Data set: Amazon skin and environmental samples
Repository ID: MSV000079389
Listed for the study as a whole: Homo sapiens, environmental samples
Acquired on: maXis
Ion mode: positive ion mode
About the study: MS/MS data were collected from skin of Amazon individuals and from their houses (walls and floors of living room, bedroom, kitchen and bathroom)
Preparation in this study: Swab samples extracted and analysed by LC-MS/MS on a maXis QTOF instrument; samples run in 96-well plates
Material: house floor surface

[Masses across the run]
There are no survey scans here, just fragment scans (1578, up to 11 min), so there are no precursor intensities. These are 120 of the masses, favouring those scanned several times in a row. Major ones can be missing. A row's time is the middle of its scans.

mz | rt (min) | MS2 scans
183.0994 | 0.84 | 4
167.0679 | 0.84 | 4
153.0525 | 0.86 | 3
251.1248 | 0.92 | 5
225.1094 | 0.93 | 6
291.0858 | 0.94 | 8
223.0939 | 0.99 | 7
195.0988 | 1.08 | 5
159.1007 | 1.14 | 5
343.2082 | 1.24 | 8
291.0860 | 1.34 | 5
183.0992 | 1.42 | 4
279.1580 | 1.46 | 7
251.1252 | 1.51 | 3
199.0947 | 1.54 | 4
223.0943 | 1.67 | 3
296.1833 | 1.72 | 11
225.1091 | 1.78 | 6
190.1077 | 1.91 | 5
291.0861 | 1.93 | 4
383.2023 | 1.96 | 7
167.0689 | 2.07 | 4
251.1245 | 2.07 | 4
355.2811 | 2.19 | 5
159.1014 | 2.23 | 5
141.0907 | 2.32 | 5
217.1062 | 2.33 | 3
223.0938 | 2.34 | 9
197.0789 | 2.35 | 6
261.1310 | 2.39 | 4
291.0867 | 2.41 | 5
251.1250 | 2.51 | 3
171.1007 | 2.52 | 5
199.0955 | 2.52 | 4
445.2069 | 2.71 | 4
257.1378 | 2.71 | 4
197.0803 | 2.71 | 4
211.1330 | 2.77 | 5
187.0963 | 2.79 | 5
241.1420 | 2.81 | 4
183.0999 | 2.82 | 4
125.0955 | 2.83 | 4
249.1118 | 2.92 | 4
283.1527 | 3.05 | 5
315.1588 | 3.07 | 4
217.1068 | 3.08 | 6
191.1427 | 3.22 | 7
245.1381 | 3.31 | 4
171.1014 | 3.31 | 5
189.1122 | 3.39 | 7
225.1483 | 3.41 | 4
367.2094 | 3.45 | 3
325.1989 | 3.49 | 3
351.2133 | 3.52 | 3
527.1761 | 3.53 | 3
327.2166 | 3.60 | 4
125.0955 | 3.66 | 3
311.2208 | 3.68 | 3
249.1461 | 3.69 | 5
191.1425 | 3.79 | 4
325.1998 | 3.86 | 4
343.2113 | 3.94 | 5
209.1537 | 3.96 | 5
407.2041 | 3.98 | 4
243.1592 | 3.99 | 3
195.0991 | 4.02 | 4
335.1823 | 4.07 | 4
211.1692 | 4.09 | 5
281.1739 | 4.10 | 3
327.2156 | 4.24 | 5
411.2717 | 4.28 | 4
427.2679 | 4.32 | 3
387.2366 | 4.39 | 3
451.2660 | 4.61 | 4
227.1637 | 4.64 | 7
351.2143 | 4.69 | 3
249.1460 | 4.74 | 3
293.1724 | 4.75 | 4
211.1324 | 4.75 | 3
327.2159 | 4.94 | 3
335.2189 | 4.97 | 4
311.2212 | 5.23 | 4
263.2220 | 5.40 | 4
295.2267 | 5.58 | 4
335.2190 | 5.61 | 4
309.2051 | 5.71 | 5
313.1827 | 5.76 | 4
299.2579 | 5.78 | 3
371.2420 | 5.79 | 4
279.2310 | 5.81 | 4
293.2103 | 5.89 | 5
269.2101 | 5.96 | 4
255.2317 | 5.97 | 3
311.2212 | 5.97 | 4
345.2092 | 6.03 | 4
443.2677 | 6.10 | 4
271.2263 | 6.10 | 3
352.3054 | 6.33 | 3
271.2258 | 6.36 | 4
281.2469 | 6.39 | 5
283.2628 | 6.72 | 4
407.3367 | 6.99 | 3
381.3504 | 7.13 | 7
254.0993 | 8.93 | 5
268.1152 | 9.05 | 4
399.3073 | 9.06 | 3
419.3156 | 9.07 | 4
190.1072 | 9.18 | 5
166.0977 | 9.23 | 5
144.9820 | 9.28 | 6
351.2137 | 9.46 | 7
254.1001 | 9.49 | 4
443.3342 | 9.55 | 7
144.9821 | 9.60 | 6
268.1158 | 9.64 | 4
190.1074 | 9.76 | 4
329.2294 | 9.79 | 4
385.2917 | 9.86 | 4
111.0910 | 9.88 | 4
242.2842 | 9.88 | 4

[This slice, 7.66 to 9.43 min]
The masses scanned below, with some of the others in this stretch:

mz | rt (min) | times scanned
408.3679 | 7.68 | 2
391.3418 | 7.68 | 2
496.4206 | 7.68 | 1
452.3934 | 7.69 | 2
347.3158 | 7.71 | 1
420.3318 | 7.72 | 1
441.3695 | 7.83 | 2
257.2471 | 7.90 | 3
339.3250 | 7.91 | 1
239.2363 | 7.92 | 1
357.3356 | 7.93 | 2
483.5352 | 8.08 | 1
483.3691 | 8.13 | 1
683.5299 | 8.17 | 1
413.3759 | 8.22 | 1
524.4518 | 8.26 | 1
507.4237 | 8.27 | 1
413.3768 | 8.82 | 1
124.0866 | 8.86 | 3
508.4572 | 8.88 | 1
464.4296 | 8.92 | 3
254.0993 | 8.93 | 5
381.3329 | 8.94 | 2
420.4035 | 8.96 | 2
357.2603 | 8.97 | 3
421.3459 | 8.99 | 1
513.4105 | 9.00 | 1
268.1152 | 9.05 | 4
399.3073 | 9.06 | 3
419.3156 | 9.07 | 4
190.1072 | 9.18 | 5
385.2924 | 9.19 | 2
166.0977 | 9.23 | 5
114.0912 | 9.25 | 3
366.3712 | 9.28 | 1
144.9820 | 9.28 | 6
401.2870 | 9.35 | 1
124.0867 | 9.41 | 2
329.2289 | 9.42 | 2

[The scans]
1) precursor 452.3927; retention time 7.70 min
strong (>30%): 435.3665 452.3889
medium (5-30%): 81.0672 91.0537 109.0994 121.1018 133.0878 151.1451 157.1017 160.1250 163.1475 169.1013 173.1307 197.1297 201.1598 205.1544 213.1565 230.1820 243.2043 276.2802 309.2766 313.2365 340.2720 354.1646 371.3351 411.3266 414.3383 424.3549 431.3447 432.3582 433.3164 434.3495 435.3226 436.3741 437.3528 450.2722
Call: Mass differences fit NH3 to 435.3665. Low-mass fragments fit 169.1013 C13H13+, 163.1475 C12H19+, 157.1017 C12H13+, 121.1018 C9H13+, 91.0537 C7H7+. Formula: undetermined. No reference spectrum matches.

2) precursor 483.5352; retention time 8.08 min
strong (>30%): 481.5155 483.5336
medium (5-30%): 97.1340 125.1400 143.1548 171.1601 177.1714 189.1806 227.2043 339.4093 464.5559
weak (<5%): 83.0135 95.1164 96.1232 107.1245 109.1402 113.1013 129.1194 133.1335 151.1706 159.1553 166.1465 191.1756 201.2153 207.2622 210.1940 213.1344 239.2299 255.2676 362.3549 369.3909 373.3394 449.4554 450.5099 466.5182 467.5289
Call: Low-mass fragments fit 143.1548 C8H19N2+, 133.1335 C6H17N2O+, 83.0135 C4H3O2+. Formula: undetermined. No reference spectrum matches.

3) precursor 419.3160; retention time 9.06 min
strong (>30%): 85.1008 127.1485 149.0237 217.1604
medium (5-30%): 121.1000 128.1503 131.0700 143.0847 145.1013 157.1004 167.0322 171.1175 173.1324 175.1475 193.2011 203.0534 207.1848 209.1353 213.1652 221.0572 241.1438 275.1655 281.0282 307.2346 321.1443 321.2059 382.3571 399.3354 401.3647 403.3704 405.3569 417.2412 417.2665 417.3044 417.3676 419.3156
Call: The ion is C26H43O4+.

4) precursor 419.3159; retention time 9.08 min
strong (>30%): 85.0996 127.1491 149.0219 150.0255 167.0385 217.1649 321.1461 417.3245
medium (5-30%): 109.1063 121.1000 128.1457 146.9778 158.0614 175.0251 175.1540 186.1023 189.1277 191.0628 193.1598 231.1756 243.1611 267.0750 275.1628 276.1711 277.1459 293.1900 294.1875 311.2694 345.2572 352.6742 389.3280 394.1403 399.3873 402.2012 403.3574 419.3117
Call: The ion is C26H43O4+. Much of the strong signal is not assigned to this ion.

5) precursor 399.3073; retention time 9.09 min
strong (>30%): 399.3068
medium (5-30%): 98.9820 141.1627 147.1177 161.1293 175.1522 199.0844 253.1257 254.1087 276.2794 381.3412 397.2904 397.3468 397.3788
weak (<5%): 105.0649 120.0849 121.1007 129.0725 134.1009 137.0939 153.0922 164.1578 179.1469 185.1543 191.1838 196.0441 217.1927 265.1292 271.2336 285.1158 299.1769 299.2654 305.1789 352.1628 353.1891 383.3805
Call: Low-mass fragments fit 147.1177 C11H15+, 121.1007 C9H13+, 105.0649 C3H9N2O2+. Formula: undetermined. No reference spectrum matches.

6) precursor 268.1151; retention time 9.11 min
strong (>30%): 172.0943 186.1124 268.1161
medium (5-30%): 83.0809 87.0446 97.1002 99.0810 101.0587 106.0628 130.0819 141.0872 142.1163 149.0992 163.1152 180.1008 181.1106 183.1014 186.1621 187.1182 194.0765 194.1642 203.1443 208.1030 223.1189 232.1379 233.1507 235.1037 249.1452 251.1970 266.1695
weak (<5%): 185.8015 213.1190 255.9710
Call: Best ion formula, uncertain: C11H19NNaO5+. This scan alone may not settle the call.

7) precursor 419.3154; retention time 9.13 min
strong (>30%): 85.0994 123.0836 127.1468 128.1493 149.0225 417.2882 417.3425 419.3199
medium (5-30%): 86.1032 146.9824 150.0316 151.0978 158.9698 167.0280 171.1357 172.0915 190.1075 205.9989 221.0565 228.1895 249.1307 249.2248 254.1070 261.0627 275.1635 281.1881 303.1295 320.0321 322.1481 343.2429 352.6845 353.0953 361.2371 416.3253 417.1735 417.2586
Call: The ion is C26H43O4+. Much of the strong signal is not assigned to this ion.

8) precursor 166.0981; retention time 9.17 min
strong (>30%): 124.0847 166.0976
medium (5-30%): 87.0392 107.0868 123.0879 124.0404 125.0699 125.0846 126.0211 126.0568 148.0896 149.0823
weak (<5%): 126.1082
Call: The ion is C8H12N3O+. This scan alone may not settle the call.

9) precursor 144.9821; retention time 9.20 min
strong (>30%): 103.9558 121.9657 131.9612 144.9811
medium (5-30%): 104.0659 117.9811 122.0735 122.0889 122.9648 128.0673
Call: Likely inorganic or metal-containing ion.

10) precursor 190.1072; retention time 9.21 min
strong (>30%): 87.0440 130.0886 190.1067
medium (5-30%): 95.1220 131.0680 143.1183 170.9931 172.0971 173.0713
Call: The ion is C8H16NO4+.

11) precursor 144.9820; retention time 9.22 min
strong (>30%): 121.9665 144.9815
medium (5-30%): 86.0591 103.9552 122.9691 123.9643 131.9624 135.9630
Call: Reads as iron adduct ion (FeC3H7NO2+).

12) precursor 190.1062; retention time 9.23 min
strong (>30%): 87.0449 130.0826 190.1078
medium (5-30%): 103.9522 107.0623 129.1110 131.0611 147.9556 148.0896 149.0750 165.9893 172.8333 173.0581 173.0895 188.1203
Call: The ion is C8H16NO4+. This scan alone may not settle the call.

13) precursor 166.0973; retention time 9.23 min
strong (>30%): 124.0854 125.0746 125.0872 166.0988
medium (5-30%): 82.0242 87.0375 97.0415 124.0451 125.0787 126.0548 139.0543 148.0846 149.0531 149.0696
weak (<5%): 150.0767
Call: The ion is C8H12N3O+. This scan alone may not settle the call.

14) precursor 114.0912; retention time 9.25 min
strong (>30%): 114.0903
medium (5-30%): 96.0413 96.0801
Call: Best ion formula, uncertain: C6H12NO+.
Possible structures for C6H11NO [M+H]+ (probability): Caprolactam, OC1=NCCCCC1 (0.13); something else (0.87)
Peaks: 96.0801 C6H10N+ (H2O lost); 114.0903 precursor

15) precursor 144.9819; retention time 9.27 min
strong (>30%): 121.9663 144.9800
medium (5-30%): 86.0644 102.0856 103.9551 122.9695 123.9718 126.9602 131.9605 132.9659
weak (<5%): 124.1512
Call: Reads as iron adduct ion (FeC3H7NO2+).

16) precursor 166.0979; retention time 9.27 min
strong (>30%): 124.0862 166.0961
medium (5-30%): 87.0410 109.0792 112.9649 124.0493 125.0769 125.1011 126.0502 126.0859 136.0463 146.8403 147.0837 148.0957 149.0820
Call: Best ion formula, uncertain: C8H12N3O+. This scan alone may not settle the call.

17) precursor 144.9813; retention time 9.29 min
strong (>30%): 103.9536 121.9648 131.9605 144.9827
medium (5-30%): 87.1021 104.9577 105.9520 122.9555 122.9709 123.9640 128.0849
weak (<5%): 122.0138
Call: Likely inorganic or metal-containing ion.

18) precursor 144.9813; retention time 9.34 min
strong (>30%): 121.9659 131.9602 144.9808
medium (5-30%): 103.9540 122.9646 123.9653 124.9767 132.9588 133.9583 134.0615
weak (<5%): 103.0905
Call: Likely inorganic or metal-containing ion.

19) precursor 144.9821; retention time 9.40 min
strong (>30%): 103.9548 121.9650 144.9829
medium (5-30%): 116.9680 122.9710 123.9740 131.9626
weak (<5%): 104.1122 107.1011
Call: Likely inorganic or metal-containing ion.

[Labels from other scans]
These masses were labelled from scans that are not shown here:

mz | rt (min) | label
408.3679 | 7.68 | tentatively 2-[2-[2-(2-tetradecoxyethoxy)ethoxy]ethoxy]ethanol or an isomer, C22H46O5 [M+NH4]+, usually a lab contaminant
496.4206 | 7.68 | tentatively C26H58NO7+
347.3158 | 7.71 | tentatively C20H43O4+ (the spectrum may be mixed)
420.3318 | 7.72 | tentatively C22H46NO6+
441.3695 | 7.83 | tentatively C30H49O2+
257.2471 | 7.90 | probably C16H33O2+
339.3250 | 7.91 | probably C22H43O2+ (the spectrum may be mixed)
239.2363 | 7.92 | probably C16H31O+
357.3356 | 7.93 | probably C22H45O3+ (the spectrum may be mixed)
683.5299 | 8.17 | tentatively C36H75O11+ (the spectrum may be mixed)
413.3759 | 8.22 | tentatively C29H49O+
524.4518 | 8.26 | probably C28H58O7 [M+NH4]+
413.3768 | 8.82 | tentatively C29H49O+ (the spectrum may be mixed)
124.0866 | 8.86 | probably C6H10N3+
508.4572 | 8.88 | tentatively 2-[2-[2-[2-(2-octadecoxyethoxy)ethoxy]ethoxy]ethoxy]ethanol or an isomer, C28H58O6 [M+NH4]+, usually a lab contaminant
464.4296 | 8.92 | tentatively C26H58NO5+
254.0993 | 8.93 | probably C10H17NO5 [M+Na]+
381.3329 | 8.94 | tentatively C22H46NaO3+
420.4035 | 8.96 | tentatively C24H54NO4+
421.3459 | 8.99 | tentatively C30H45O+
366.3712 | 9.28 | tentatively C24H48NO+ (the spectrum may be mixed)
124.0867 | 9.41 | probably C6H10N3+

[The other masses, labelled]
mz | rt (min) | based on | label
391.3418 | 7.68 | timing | probably [M+H]+ of the molecule that gives 408.3679 (C22H46O5), usually a lab contaminant
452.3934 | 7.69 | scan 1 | not assigned
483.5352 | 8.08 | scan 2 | not assigned
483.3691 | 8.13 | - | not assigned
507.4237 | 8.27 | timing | probably [M+H]+ of the molecule that gives 524.4518 (C28H58O7)
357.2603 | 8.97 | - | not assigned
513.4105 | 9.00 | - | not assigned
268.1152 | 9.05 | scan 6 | tentatively C11H19NNaO5+
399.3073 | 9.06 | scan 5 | not assigned
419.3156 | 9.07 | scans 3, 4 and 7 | probably C26H43O4+
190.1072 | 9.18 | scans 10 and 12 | probably C8H16NO4+
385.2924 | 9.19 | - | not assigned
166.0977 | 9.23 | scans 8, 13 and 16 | probably C8H12N3O+
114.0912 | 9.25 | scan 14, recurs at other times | tentatively C6H12NO+ (perhaps background, or a peak's tail)
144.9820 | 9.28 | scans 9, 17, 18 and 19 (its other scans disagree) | probably an inorganic or metal-containing ion
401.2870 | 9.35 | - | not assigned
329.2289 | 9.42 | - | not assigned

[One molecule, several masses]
- At 7.68 min, 2 masses probably come from one molecule, tentatively 2-[2-[2-(2-tetradecoxyethoxy)ethoxy]ethoxy]ethanol or an isomer (C22H46O5), usually a lab contaminant: 408.3679 [M+NH4]+ and 391.3418 [M+H]+.
- At 8.26 min, 2 masses probably come from one molecule, C28H58O7: 524.4518 [M+NH4]+ and 507.4237 [M+H]+.